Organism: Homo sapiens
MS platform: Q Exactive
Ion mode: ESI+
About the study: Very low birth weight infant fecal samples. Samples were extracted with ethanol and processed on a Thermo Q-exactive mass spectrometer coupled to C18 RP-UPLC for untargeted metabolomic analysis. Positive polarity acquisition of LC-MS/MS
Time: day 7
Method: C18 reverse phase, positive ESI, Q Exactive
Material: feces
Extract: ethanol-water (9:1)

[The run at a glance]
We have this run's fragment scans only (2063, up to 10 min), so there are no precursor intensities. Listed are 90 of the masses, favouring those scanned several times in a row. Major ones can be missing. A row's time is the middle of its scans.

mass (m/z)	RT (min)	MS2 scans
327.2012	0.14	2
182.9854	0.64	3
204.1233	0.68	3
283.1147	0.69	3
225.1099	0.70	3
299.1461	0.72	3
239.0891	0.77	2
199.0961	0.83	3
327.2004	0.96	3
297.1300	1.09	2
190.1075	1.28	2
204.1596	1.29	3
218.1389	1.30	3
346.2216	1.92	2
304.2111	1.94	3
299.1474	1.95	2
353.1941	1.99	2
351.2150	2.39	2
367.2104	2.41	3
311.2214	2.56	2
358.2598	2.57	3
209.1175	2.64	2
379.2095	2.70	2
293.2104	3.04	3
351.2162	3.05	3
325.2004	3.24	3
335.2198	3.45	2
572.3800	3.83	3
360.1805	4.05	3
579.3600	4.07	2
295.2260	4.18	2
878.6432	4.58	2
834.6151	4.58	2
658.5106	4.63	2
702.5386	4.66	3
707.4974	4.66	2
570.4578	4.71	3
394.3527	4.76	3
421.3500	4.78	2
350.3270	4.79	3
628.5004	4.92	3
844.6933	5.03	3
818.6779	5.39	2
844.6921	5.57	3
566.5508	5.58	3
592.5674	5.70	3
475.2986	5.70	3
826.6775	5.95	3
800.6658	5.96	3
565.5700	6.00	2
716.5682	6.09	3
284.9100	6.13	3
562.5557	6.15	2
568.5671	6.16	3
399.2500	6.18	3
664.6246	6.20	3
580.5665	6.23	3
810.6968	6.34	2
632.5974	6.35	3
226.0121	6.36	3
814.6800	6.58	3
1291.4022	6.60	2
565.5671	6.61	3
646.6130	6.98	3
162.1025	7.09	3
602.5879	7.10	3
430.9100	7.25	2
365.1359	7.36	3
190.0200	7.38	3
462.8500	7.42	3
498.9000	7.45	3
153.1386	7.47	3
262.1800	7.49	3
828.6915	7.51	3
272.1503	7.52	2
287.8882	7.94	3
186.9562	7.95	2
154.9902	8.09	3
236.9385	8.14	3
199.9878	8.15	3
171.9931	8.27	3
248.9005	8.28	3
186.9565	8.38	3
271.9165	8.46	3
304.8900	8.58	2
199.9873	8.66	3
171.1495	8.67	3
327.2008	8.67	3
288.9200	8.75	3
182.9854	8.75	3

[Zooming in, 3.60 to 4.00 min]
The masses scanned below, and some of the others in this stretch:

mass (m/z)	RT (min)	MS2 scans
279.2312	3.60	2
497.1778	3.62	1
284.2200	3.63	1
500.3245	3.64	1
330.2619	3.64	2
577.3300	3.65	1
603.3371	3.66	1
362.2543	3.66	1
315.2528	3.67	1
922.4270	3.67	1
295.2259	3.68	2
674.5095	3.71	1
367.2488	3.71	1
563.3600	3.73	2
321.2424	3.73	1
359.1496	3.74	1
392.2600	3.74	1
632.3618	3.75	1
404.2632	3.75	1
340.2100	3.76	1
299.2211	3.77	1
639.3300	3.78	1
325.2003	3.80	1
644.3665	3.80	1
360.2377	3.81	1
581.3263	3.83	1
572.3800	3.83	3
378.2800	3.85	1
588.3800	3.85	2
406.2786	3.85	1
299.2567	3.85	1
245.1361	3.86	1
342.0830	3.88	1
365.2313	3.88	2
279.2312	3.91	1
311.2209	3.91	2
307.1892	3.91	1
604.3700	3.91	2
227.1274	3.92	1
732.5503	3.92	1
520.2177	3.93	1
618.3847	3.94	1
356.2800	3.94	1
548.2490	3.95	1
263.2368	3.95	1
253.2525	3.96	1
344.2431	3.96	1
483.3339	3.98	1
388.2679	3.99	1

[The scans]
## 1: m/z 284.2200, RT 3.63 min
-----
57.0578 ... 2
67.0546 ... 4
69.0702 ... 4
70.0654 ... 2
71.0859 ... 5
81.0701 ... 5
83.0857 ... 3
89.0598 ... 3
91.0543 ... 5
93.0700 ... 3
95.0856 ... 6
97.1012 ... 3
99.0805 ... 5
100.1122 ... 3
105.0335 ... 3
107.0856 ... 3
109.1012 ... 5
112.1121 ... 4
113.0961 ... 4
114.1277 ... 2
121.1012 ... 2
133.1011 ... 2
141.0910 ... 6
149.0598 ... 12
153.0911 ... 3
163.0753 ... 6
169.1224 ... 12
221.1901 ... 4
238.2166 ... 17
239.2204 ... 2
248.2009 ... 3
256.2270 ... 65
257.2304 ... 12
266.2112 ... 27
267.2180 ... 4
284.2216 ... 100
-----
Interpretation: The ion is C16H30NO3+. (p = 0.96).
Peaks: 284.2216 C16H30NO3+ precursor | 266.2112 C16H28NO2+ (loss of H2O) | 256.2270 C15H30NO2+ (loss of CO) | 248.2009 C16H26NO+ (loss of 2 H2O) | 238.2166 C15H28NO+ (loss of CH2O2) | 221.1901 C15H25O+ (loss of CH5NO2) | 169.1224 C10H17O2+ (loss of C6H13NO) | 153.0911 C9H13O2+ (loss of C7H17NO) | 149.0598 C9H9O2+ | 141.0910 C8H13O2+ (loss of C8H17NO) | 113.0961 C7H13O+ (loss of C9H17NO2) | 112.1121 C7H14N+ (loss of C9H16O3) | 109.1012 C8H13+ (loss of C8H17NO3) | 105.0335 C7H5O+ | 100.1122 C6H14N+ (loss of C10H16O3) | 99.0805 C6H11O+ (loss of C10H19NO2) | 97.1012 C7H13+ (loss of C9H17NO3) | 95.0856 C7H11+ (loss of C9H19NO3) | 93.0700 C7H9+ (loss of C9H21NO3) | 91.0543 C7H7+ | 83.0857 C6H11+ | 81.0701 C6H9+ | 71.0859 C5H11+ | 69.0702 C5H9+ | 67.0546 C5H7+

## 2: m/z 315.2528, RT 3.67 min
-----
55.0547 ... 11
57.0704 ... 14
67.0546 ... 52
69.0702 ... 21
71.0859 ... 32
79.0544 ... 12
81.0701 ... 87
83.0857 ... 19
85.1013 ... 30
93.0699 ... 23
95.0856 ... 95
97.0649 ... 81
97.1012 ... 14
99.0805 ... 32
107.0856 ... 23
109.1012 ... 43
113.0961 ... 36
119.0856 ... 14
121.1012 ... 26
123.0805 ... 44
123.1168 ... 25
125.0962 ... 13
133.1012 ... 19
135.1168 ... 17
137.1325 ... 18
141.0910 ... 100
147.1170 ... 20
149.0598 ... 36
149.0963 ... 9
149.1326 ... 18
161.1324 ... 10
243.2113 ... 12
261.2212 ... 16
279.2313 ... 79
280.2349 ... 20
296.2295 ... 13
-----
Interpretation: Ion C18H35O4+, likely [M+H]+ of C18H34O4; structure open. (p = 0.84).
Peaks: 279.2313 C18H31O2+ (loss of 2 H2O) | 261.2212 C18H29O+ (loss of 3 H2O) | 243.2113 C18H27+ | 161.1324 C12H17+ | 149.1326 C11H17+ | 149.0963 C10H13O+ | 147.1170 C11H15+ | 141.0910 C8H13O2+ (loss of C10H22O2) | 137.1325 C10H17+ (loss of C8H18O4) | 135.1168 C10H15+ | 133.1012 C10H13+ | 125.0962 C8H13O+ (loss of C10H22O3) | 123.1168 C9H15+ (loss of C9H20O4) | 123.0805 C8H11O+ | 119.0856 C9H11+ | 113.0961 C7H13O+ | 109.1012 C8H13+ | 107.0856 C8H11+ | 99.0805 C6H11O+ | 97.1012 C7H13+ | 97.0649 C6H9O+ | 95.0856 C7H11+ | 93.0699 C7H9+ | 85.1013 C6H13+ | 83.0857 C6H11+ | 81.0701 C6H9+ | 79.0544 C6H7+ | 71.0859 C5H11+ | 69.0702 C5H9+ | 67.0546 C5H7+ | 57.0704 C4H9+ | 55.0547 C4H7+

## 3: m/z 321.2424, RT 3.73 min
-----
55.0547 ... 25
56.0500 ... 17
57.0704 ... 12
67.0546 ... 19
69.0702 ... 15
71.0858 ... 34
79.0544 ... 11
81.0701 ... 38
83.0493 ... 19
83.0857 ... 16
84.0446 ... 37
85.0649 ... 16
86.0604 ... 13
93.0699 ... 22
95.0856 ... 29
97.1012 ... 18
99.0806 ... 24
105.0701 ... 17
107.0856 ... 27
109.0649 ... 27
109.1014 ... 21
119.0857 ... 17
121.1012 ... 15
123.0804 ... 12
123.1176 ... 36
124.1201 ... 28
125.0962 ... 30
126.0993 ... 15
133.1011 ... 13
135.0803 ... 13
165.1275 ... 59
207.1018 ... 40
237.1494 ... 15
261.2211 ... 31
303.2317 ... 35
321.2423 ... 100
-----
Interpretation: Ion C20H33O3+, likely [M+H]+ of C20H32O3; structure open. (p = 0.83).
Peaks: 321.2423 C20H33O3+ precursor | 303.2317 C20H31O2+ (loss of H2O) | 261.2211 C18H29O+ (loss of C2H4O2) | 237.1494 C14H21O3+ (loss of C6H12) | 207.1018 C12H15O3+ (loss of C8H18) | 165.1275 C11H17O+ (loss of C9H16O2) | 135.0803 C9H11O+ (loss of C11H22O2) | 133.1011 C10H13+ (loss of C10H20O3) | 125.0962 C8H13O+ (loss of C12H20O2) | 123.1176 C9H15+ (loss of C11H18O3) | 123.0804 C8H11O+ (loss of C12H22O2) | 119.0857 C9H11+ | 109.1014 C8H13+ | 109.0649 C7H9O+ | 107.0856 C8H11+ | 105.0701 C8H9+ | 99.0806 C6H11O+ | 97.1012 C7H13+ | 95.0856 C7H11+ | 93.0699 C7H9+ | 85.0649 C5H9O+ | 83.0857 C6H11+ | 83.0493 C5H7O+ | 81.0701 C6H9+ | 79.0544 C6H7+ | 71.0858 C5H11+ | 69.0702 C5H9+ | 67.0546 C5H7+ | 57.0704 C4H9+ | 55.0547 C4H7+

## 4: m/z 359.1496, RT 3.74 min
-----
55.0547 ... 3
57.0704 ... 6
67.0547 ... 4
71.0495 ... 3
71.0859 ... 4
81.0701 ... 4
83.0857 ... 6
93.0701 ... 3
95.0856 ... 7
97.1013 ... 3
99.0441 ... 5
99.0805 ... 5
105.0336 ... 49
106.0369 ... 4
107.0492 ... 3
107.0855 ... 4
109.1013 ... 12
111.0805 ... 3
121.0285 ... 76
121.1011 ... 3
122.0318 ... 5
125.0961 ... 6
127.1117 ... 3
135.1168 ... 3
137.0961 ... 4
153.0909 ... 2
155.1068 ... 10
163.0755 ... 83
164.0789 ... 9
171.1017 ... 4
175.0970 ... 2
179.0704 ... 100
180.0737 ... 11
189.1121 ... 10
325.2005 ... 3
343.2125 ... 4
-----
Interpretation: Ion C20H23O6+, likely [M+H]+ of C20H22O6; structure open. (p = 0.99). Likely class: Benzene and substituted derivatives.
Peaks: 189.1121 C9H17O4+ (loss of C11H6O2) | 179.0704 C10H11O3+ (loss of C10H12O3) | 171.1017 C9H15O3+ (loss of C11H8O3) | 163.0755 C10H11O2+ (loss of C10H12O4) | 155.1068 C9H15O2+ | 137.0961 C9H13O+ | 125.0961 C8H13O+ | 121.0285 C7H5O2+ | 109.1013 C8H13+ | 105.0336 C7H5O+ | 99.0805 C6H11O+ | 99.0441 C5H7O2+ | 95.0856 C7H11+ | 83.0857 C6H11+ | 81.0701 C6H9+ | 57.0704 C4H9+

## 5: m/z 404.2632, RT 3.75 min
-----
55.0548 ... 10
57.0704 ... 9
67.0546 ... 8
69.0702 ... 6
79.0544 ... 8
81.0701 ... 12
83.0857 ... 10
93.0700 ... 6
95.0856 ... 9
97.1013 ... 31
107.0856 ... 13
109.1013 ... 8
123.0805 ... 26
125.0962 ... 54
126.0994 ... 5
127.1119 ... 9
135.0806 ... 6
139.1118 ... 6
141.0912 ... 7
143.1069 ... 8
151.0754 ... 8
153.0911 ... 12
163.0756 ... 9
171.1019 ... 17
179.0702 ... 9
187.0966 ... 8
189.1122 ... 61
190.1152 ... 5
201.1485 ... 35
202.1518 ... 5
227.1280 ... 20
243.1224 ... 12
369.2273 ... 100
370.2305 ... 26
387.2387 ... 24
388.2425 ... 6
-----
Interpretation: Ion C20H38NO7+, likely [M+NH4]+ of C20H34O7; structure open. (p = 0.95).
Peaks: 387.2387 C20H35O7+ (loss of NH3) | 369.2273 C20H33O6+ (loss of H2O + NH3) | 243.1224 C12H19O5+ (loss of C8H19NO2) | 227.1280 C12H19O4+ (loss of C8H19NO3) | 201.1485 C11H21O3+ | 189.1122 C9H17O4+ | 187.0966 C9H15O4+ | 179.0702 C10H11O3+ | 171.1019 C9H15O3+ | 163.0756 C10H11O2+ | 153.0911 C9H13O2+ | 151.0754 C9H11O2+ | 143.1069 C8H15O2+ | 141.0912 C8H13O2+ | 139.1118 C9H15O+ | 135.0806 C9H11O+ | 127.1119 C8H15O+ | 125.0962 C8H13O+ | 123.0805 C8H11O+ | 109.1013 C8H13+ | 107.0856 C8H11+ | 97.1013 C7H13+ | 95.0856 C7H11+ | 93.0700 C7H9+ | 83.0857 C6H11+ | 81.0701 C6H9+ | 79.0544 C6H7+ | 69.0702 C5H9+ | 67.0546 C5H7+ | 57.0704 C4H9+ | 55.0548 C4H7+

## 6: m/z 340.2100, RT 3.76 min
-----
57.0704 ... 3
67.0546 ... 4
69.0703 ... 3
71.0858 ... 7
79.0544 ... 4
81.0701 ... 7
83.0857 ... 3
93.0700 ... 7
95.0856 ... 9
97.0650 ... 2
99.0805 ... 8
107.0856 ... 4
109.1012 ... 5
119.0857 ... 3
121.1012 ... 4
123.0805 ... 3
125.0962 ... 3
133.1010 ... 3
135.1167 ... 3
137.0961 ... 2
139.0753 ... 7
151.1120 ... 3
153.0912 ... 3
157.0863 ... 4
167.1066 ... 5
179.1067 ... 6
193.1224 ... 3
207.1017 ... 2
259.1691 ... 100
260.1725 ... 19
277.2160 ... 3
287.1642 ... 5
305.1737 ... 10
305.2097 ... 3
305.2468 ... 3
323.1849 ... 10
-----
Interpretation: Ion C18H30NO5+, likely [M+NH4]+ of C18H26O5; structure open. (p = 0.96).
Peaks: 323.1849 C18H27O5+ (loss of NH3) | 305.1737 C18H25O4+ (loss of H2O + NH3) | 287.1642 C18H23O3+ (loss of 2 H2O + NH3) | 259.1691 C17H23O2+ | 179.1067 C11H15O2+ (loss of C7H15NO3) | 167.1066 C10H15O2+ (loss of C8H15NO3) | 139.0753 C8H11O2+ | 109.1012 C8H13+ | 107.0856 C8H11+ | 99.0805 C6H11O+ | 95.0856 C7H11+ | 93.0700 C7H9+ | 81.0701 C6H9+ | 71.0858 C5H11+ | 67.0546 C5H7+

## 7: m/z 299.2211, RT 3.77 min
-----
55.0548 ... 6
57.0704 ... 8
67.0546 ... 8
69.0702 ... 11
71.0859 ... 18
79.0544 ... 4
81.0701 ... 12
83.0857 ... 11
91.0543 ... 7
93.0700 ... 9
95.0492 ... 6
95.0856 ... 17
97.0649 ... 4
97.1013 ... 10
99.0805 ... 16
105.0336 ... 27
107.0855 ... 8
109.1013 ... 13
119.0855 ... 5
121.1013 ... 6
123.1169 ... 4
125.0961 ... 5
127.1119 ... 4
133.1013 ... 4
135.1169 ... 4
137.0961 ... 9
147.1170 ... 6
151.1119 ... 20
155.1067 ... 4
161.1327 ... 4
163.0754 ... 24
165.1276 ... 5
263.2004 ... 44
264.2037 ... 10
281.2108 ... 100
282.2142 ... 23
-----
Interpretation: Ion C17H31O4+, likely [M+H]+ of C17H30O4; structure open. (p = 0.86).
Peaks: 281.2108 C17H29O3+ (loss of H2O) | 263.2004 C17H27O2+ (loss of 2 H2O) | 165.1276 C11H17O+ (loss of C6H14O3) | 163.0754 C10H11O2+ | 161.1327 C12H17+ | 155.1067 C9H15O2+ (loss of C8H16O2) | 151.1119 C10H15O+ (loss of C7H16O3) | 147.1170 C11H15+ | 137.0961 C9H13O+ (loss of C8H18O3) | 135.1169 C10H15+ (loss of C7H16O4) | 133.1013 C10H13+ | 125.0961 C8H13O+ (loss of C9H18O3) | 119.0855 C9H11+ | 109.1013 C8H13+ (loss of C9H18O4) | 107.0855 C8H11+ (loss of C9H20O4) | 105.0336 C7H5O+ | 99.0805 C6H11O+ | 97.1013 C7H13+ | 97.0649 C6H9O+ | 95.0856 C7H11+ | 95.0492 C6H7O+ | 93.0700 C7H9+ | 91.0543 C7H7+ | 83.0857 C6H11+ | 81.0701 C6H9+ | 79.0544 C6H7+ | 71.0859 C5H11+ | 69.0702 C5H9+ | 67.0546 C5H7+ | 57.0704 C4H9+ | 55.0548 C4H7+

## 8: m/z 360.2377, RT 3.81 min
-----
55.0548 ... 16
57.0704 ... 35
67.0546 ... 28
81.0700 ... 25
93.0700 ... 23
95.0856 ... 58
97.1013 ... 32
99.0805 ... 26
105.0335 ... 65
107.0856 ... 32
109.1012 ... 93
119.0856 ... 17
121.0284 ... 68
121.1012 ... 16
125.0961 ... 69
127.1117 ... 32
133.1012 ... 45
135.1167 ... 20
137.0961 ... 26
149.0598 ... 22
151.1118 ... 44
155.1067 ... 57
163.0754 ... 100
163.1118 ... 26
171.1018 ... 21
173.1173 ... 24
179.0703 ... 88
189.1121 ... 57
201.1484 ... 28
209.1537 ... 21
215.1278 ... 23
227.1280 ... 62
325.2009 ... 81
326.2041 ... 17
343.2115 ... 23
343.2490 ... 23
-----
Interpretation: The ion is C18H34NO6+. (p = 0.95).
Peaks: 343.2115 C18H31O6+ (loss of NH3) | 325.2009 C18H29O5+ (loss of H2O + NH3) | 227.1280 C12H19O4+ (loss of C6H15NO2) | 215.1278 C11H19O4+ (loss of C7H15NO2) | 209.1537 C13H21O2+ (loss of C5H13NO4) | 201.1484 C11H21O3+ (loss of C7H13NO3) | 189.1121 C9H17O4+ (loss of C9H17NO2) | 179.0703 C10H11O3+ | 173.1173 C9H17O3+ (loss of C9H17NO3) | 171.1018 C9H15O3+ (loss of C9H19NO3) | 163.1118 C11H15O+ | 163.0754 C10H11O2+ | 155.1067 C9H15O2+ | 151.1118 C10H15O+ | 149.0598 C9H9O2+ | 137.0961 C9H13O+ | 135.1167 C10H15+ | 133.1012 C10H13+ | 127.1117 C8H15O+ | 125.0961 C8H13O+ | 121.0284 C7H5O2+ | 119.0856 C9H11+ | 109.1012 C8H13+ | 107.0856 C8H11+ | 105.0335 C7H5O+ | 99.0805 C6H11O+ | 97.1013 C7H13+ | 95.0856 C7H11+ | 93.0700 C7H9+ | 81.0700 C6H9+ | 67.0546 C5H7+ | 57.0704 C4H9+ | 55.0548 C4H7+

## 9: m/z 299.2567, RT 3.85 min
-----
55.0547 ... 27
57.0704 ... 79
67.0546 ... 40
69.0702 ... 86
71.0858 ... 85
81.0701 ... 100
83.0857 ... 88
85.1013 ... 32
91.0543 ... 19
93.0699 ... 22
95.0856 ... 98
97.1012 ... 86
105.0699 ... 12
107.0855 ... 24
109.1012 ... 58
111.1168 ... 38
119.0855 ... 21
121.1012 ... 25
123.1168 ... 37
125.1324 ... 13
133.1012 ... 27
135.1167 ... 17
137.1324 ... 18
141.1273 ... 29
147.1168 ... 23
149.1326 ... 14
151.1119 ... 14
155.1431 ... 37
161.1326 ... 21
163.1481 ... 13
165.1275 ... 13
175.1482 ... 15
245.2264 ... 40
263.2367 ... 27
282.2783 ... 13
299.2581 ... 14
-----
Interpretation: The ion is C18H35O3+. (p = 1.00). Likely class: Fatty Acyls.
Peaks: 299.2581 C18H35O3+ precursor | 263.2367 C18H31O+ (loss of 2 H2O) | 245.2264 C18H29+ (loss of 3 H2O) | 163.1481 C12H19+ | 161.1326 C12H17+ | 155.1431 C10H19O+ (loss of C8H16O2) | 151.1119 C10H15O+ | 149.1326 C11H17+ | 147.1168 C11H15+ | 141.1273 C9H17O+ (loss of C9H18O2) | 137.1324 C10H17+ (loss of C8H18O3) | 135.1167 C10H15+ | 133.1012 C10H13+ | 125.1324 C9H17+ (loss of C9H18O3) | 123.1168 C9H15+ (loss of C9H20O3) | 119.0855 C9H11+ | 111.1168 C8H15+ (loss of C10H20O3) | 109.1012 C8H13+ (loss of C10H22O3) | 107.0855 C8H11+ | 105.0699 C8H9+ | 97.1012 C7H13+ | 95.0856 C7H11+ | 93.0699 C7H9+ | 91.0543 C7H7+ | 85.1013 C6H13+ | 83.0857 C6H11+ | 81.0701 C6H9+ | 71.0858 C5H11+ | 69.0702 C5H9+ | 67.0546 C5H7+ | 57.0704 C4H9+ | 55.0547 C4H7+

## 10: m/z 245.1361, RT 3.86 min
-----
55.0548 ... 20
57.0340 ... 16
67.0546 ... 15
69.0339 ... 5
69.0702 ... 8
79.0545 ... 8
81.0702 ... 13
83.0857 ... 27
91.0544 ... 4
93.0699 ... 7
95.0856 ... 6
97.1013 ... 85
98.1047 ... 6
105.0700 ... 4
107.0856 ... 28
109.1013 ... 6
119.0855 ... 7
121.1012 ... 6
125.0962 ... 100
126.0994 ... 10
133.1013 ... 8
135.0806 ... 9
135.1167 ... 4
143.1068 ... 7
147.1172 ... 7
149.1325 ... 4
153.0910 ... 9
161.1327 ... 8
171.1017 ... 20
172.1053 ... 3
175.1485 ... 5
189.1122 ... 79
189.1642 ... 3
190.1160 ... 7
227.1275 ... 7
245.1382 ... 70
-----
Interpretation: The ion is C12H21O5+. (p = 1.00).
Peaks: 245.1382 C12H21O5+ precursor | 227.1275 C12H19O4+ (loss of H2O) | 189.1122 C9H17O4+ (loss of C3H4O) | 171.1017 C9H15O3+ (loss of C3H6O2) | 153.0910 C9H13O2+ (loss of C3H8O3) | 147.1172 C11H15+ | 143.1068 C8H15O2+ (loss of C4H6O3) | 135.1167 C10H15+ (loss of C2H6O5) | 135.0806 C9H11O+ | 133.1013 C10H13+ | 125.0962 C8H13O+ (loss of C4H8O4) | 119.0855 C9H11+ | 109.1013 C8H13+ (loss of C4H8O5) | 107.0856 C8H11+ (loss of C4H10O5) | 105.0700 C8H9+ | 97.1013 C7H13+ (loss of C5H8O5) | 95.0856 C7H11+ (loss of C5H10O5) | 93.0699 C7H9+ (loss of C5H12O5) | 91.0544 C7H7+ | 83.0857 C6H11+ (loss of C6H10O5) | 81.0702 C6H9+ (loss of C6H12O5) | 79.0545 C6H7+ (loss of C6H14O5) | 69.0702 C5H9+ (loss of C7H12O5) | 69.0339 C4H5O+ (loss of C8H16O4) | 67.0546 C5H7+ (loss of C7H14O5) | 57.0340 C3H5O+ (loss of C9H16O4) | 55.0548 C4H7+ (loss of C8H14O5)

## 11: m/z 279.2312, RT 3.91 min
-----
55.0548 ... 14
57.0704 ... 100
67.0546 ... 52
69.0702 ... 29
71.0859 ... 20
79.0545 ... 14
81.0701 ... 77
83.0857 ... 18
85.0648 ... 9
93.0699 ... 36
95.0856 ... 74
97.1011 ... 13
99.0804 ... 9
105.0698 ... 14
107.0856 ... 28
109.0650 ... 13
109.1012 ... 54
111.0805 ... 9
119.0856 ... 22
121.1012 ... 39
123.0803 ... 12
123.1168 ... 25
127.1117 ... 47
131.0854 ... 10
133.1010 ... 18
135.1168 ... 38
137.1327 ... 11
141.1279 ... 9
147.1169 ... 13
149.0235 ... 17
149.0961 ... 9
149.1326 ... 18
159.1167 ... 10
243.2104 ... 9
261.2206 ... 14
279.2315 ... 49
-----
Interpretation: The ion is C18H31O2+. (p = 1.00). Likely class: Fatty Acyls.
Peaks: 279.2315 C18H31O2+ precursor | 261.2206 C18H29O+ (loss of H2O) | 243.2104 C18H27+ (loss of 2 H2O) | 149.1326 C11H17+ (loss of C7H14O2) | 149.0961 C10H13O+ (loss of C8H18O) | 147.1169 C11H15+ (loss of C7H16O2) | 141.1279 C9H17O+ (loss of C9H14O) | 137.1327 C10H17+ (loss of C8H14O2) | 135.1168 C10H15+ (loss of C8H16O2) | 133.1010 C10H13+ (loss of C8H18O2) | 131.0854 C10H11+ | 127.1117 C8H15O+ (loss of C10H16O) | 123.1168 C9H15+ (loss of C9H16O2) | 123.0803 C8H11O+ (loss of C10H20O) | 119.0856 C9H11+ (loss of C9H20O2) | 111.0805 C7H11O+ (loss of C11H20O) | 109.1012 C8H13+ (loss of C10H18O2) | 109.0650 C7H9O+ (loss of C11H22O) | 107.0856 C8H11+ (loss of C10H20O2) | 105.0698 C8H9+ (loss of C10H22O2) | 99.0804 C6H11O+ (loss of C12H20O) | 97.1011 C7H13+ (loss of C11H18O2) | 95.0856 C7H11+ (loss of C11H20O2) | 93.0699 C7H9+ (loss of C11H22O2) | 85.0648 C5H9O+ (loss of C13H22O) | 83.0857 C6H11+ (loss of C12H20O2) | 81.0701 C6H9+ (loss of C12H22O2) | 79.0545 C6H7+ | 71.0859 C5H11+ | 69.0702 C5H9+ | 67.0546 C5H7+ | 57.0704 C4H9+ | 55.0548 C4H7+

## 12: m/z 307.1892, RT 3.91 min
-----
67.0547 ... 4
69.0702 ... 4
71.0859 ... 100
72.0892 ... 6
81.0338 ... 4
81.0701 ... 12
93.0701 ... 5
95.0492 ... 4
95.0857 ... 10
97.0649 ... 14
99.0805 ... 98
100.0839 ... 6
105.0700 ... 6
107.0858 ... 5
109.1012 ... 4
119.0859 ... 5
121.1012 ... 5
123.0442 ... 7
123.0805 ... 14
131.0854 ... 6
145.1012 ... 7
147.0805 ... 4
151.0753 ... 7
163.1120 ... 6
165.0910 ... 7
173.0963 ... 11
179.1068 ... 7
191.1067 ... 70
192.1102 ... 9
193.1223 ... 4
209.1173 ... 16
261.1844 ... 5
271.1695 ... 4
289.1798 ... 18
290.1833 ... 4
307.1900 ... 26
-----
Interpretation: The ion is C18H27O4+. (p = 1.00).
Peaks: 307.1900 C18H27O4+ precursor | 289.1798 C18H25O3+ (loss of H2O) | 261.1844 C17H25O2+ (loss of CH2O2) | 209.1173 C12H17O3+ (loss of C6H10O) | 193.1223 C12H17O2+ (loss of C6H10O2) | 191.1067 C12H15O2+ (loss of C6H12O2) | 179.1068 C11H15O2+ (loss of C7H12O2) | 173.0963 C12H13O+ (loss of C6H14O3) | 165.0910 C10H13O2+ (loss of C8H14O2) | 163.1120 C11H15O+ (loss of C7H12O3) | 151.0753 C9H11O2+ (loss of C9H16O2) | 147.0805 C10H11O+ (loss of C8H16O3) | 145.1012 C11H13+ (loss of C7H14O4) | 131.0854 C10H11+ (loss of C8H16O4) | 123.0805 C8H11O+ (loss of C10H16O3) | 123.0442 C7H7O2+ (loss of C11H20O2) | 119.0859 C9H11+ (loss of C9H16O4) | 109.1012 C8H13+ (loss of C10H14O4) | 107.0858 C8H11+ | 105.0700 C8H9+ | 99.0805 C6H11O+ | 97.0649 C6H9O+ | 95.0857 C7H11+ | 93.0701 C7H9+ | 81.0701 C6H9+ | 81.0338 C5H5O+ | 71.0859 C5H11+ | 67.0547 C5H7+

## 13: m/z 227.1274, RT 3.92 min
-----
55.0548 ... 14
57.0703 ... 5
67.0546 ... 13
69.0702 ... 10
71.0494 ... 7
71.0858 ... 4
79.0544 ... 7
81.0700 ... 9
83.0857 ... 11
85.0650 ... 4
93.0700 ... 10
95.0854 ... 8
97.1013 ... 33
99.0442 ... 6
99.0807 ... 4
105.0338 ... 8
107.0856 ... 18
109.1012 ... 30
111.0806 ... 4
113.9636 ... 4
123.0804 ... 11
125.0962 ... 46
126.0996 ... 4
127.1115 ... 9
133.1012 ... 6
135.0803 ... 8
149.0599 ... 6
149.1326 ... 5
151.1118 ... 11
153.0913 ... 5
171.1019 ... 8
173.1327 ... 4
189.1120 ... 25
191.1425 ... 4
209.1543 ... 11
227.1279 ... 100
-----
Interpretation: The ion is C12H19O4+. May be an in-source fragment. (p = 0.99).
Peaks: 227.1279 C12H19O4+ precursor | 189.1120 C9H17O4+ (loss of C3H2) | 171.1019 C9H15O3+ (loss of C3H4O) | 153.0913 C9H13O2+ (loss of C3H6O2) | 151.1118 C10H15O+ (loss of C2H4O3) | 149.1326 C11H17+ (loss of CH2O4) | 149.0599 C9H9O2+ | 135.0803 C9H11O+ (loss of C3H8O3) | 133.1012 C10H13+ (loss of C2H6O4) | 127.1115 C8H15O+ (loss of C4H4O3) | 125.0962 C8H13O+ (loss of C4H6O3) | 123.0804 C8H11O+ (loss of C4H8O3) | 111.0806 C7H11O+ (loss of C5H8O3) | 109.1012 C8H13+ (loss of C4H6O4) | 107.0856 C8H11+ (loss of C4H8O4) | 105.0338 C7H5O+ | 99.0807 C6H11O+ (loss of C6H8O3) | 99.0442 C5H7O2+ (loss of C7H12O2) | 97.1013 C7H13+ (loss of C5H6O4) | 95.0854 C7H11+ (loss of C5H8O4) | 93.0700 C7H9+ (loss of C5H10O4) | 85.0650 C5H9O+ (loss of C7H10O3) | 83.0857 C6H11+ (loss of C6H8O4) | 81.0700 C6H9+ (loss of C6H10O4) | 79.0544 C6H7+ (loss of C6H12O4) | 71.0858 C5H11+ (loss of C7H8O4) | 71.0494 C4H7O+ (loss of C8H12O3) | 69.0702 C5H9+ (loss of C7H10O4) | 67.0546 C5H7+ (loss of C7H12O4) | 57.0703 C4H9+ (loss of C8H10O4) | 55.0548 C4H7+ (loss of C8H12O4)

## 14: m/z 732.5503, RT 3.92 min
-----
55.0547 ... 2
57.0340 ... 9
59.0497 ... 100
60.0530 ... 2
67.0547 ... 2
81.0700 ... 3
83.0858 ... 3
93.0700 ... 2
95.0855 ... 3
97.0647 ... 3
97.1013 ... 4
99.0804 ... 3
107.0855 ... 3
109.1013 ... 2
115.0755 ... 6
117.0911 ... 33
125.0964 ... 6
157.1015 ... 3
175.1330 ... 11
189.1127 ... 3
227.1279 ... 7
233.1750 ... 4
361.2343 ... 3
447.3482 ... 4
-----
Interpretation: [M+NH4]+ of C36H74O13: PPG (12), CC(O)COC(C)COC(C)COC(C)COC(C)COC(C)COC(C)COC(C)COC(C)COC(C)COC(C)COC(C)CO. (p = 0.91). Likely class: Organooxygen compounds.
Ranked candidates for C36H74O13 [M+NH4]+: PPG (12), CC(O)COC(C)COC(C)COC(C)COC(C)COC(C)COC(C)COC(C)COC(C)COC(C)COC(C)COC(C)CO, p=91% | other, p=9%
Peaks: 233.1750 C12H25O4+ | 227.1279 C12H19O4+ | 175.1330 C9H19O3+ | 125.0964 C8H13O+ | 117.0911 C6H13O2+ | 115.0755 C6H11O2+ | 59.0497 C3H7O+ | 57.0340 C3H5O+

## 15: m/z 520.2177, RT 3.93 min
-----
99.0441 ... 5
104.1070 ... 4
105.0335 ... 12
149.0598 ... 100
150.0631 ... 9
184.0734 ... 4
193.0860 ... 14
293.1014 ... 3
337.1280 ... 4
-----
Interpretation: Ion C26H34NO10+, likely [M+NH4]+ of C26H30O10; structure open. (p = 0.97). Likely class: Benzene and substituted derivatives.
Ranked candidates for C26H30O10 [M+NH4]+: O=C(CCC(=O)OCCOCCOC(=O)c1ccccc1)OCCOCCOC(=O)c1ccccc1 (in silico), p=23% | other, p=77%
Peaks: 193.0860 C11H13O3+ | 149.0598 C9H9O2+ | 105.0335 C7H5O+ | 99.0441 C5H7O2+

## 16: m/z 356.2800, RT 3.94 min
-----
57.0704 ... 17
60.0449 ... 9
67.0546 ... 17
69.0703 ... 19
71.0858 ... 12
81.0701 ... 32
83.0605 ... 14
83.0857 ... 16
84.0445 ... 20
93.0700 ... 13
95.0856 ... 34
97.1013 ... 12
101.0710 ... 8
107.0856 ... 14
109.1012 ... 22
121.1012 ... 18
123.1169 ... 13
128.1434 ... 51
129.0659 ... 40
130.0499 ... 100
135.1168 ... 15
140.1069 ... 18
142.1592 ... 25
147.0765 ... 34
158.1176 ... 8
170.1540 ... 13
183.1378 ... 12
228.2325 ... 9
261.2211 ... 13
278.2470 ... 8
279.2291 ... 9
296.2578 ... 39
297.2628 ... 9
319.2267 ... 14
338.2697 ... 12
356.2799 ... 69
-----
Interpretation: The ion is C20H38NO4+. (p = 1.00).
Peaks: 356.2799 C20H38NO4+ precursor | 338.2697 C20H36NO3+ (loss of H2O) | 296.2578 C18H34NO2+ (loss of C2H4O2) | 278.2470 C18H32NO+ (loss of C2H6O3) | 261.2211 C18H29O+ | 228.2325 C14H30NO+ (loss of C6H8O3) | 183.1378 C11H19O2+ (loss of C9H19NO2) | 170.1540 C10H20NO+ (loss of C10H18O3) | 158.1176 C8H16NO2+ (loss of C12H22O2) | 142.1592 C9H20N+ | 140.1069 C8H14NO+ | 135.1168 C10H15+ | 130.0499 C5H8NO3+ | 128.1434 C8H18N+ | 123.1169 C9H15+ | 109.1012 C8H13+ | 107.0856 C8H11+ | 97.1013 C7H13+ | 95.0856 C7H11+ | 93.0700 C7H9+ | 84.0445 C4H6NO+ | 83.0857 C6H11+ | 81.0701 C6H9+ | 71.0858 C5H11+ | 69.0703 C5H9+ | 67.0546 C5H7+ | 60.0449 C2H6NO+ | 57.0704 C4H9+

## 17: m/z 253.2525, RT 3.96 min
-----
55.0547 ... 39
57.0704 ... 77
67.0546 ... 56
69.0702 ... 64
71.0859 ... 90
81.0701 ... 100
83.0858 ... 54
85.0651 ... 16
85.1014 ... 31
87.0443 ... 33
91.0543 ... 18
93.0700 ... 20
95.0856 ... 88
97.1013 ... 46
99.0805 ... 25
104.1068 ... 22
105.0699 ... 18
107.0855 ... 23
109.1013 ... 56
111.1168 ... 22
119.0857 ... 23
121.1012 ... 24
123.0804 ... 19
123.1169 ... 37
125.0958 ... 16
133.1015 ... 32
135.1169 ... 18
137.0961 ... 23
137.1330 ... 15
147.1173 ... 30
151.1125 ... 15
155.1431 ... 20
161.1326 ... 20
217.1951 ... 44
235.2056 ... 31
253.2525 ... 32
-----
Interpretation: The ion is C17H33O+. (p = 0.98).
Peaks: 253.2525 C17H33O+ precursor | 155.1431 C10H19O+ (loss of C7H14) | 137.1330 C10H17+ (loss of C7H16O) | 135.1169 C10H15+ | 125.0958 C8H13O+ (loss of C9H20) | 123.1169 C9H15+ (loss of C8H18O) | 111.1168 C8H15+ (loss of C9H18O) | 109.1013 C8H13+ (loss of C9H20O) | 107.0855 C8H11+ | 99.0805 C6H11O+ (loss of C11H22) | 97.1013 C7H13+ (loss of C10H20O) | 95.0856 C7H11+ (loss of C10H22O) | 93.0700 C7H9+ | 85.1014 C6H13+ (loss of C11H20O) | 85.0651 C5H9O+ (loss of C12H24) | 83.0858 C6H11+ (loss of C11H22O) | 81.0701 C6H9+ (loss of C11H24O) | 71.0859 C5H11+ (loss of C12H22O) | 69.0702 C5H9+ (loss of C12H24O) | 67.0546 C5H7+ (loss of C12H26O) | 57.0704 C4H9+ (loss of C13H24O) | 55.0547 C4H7+ (loss of C13H26O)

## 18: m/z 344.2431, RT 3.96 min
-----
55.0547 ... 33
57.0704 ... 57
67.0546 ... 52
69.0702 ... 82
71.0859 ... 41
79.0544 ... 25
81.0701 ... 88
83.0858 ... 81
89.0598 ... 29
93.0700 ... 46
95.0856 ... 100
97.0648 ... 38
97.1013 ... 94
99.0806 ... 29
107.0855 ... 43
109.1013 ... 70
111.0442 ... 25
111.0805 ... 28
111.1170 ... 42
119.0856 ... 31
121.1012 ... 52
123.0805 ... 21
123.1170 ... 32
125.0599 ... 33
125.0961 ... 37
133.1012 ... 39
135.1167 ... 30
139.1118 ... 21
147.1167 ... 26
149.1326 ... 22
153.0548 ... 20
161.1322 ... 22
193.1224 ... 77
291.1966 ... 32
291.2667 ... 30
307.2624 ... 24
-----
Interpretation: The ion is C18H34NO5+. This ion alone may not settle the call. (p = 0.98).
Peaks: 291.1966 C18H27O3+ (loss of 2 H2O + NH3) | 161.1322 C12H17+ | 153.0548 C8H9O3+ | 149.1326 C11H17+ (loss of C7H17NO5) | 147.1167 C11H15+ | 139.1118 C9H15O+ | 135.1167 C10H15+ | 133.1012 C10H13+ | 125.0961 C8H13O+ | 125.0599 C7H9O2+ | 123.1170 C9H15+ | 123.0805 C8H11O+ | 119.0856 C9H11+ | 111.1170 C8H15+ | 111.0805 C7H11O+ | 111.0442 C6H7O2+ | 109.1013 C8H13+ | 107.0855 C8H11+ | 99.0806 C6H11O+ | 97.1013 C7H13+ | 97.0648 C6H9O+ | 95.0856 C7H11+ | 93.0700 C7H9+ | 83.0858 C6H11+ | 81.0701 C6H9+ | 79.0544 C6H7+ | 71.0859 C5H11+ | 69.0702 C5H9+ | 67.0546 C5H7+ | 57.0704 C4H9+ | 55.0547 C4H7+

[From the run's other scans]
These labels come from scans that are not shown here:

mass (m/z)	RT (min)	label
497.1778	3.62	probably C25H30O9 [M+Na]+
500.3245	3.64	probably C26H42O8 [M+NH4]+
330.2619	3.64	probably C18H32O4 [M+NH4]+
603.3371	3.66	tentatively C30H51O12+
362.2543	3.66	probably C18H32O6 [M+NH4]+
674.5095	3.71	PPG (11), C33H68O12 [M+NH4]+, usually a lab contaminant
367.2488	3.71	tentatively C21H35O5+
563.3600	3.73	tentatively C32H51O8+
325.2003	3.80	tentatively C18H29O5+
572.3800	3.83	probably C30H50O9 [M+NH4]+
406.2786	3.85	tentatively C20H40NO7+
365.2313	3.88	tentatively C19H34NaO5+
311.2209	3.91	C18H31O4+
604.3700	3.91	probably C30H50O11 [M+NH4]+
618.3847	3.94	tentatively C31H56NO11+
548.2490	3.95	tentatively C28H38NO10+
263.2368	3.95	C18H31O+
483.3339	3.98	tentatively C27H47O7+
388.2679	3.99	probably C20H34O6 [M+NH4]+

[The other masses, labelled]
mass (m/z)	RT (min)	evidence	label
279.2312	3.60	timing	probably [M+H-2H2O]+ of the molecule that gives 315.2528 (C18H34O4)
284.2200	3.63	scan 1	C16H30NO3+
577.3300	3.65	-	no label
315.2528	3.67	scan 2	probably C18H34O4 [M+H]+
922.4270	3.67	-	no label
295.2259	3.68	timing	probably [M+H-H2O]+ of the molecule that gives 330.2619 (C18H32O4)
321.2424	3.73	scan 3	probably C20H32O3 [M+H]+
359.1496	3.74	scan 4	probably C20H22O6 [M+H]+
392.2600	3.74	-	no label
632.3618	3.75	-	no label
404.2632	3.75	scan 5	probably C20H34O7 [M+NH4]+
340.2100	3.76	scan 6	probably C18H26O5 [M+NH4]+
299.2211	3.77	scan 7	probably C17H30O4 [M+H]+
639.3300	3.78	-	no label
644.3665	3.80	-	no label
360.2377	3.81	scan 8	C18H34NO6+
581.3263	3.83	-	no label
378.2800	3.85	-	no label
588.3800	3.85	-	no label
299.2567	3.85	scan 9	C18H35O3+
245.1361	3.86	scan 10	C12H21O5+
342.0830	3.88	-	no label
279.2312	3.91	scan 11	C18H31O2+
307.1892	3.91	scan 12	C18H27O4+
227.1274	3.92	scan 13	C12H19O4+
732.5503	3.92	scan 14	PPG (12), C36H74O13 [M+NH4]+, usually a lab contaminant
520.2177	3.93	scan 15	probably C26H30O10 [M+NH4]+
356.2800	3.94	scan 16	C20H38NO4+
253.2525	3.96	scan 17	C17H33O+
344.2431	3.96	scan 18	probably C18H34NO5+

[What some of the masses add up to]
- At 3.64 min, 2 masses probably come from one molecule, C18H32O4: 330.2619 [M+NH4]+ and 295.2259 [M+H-H2O]+.
- At 3.67 min, 2 masses probably come from one molecule, C18H34O4: 315.2528 [M+H]+ and 279.2312 [M+H-2H2O]+.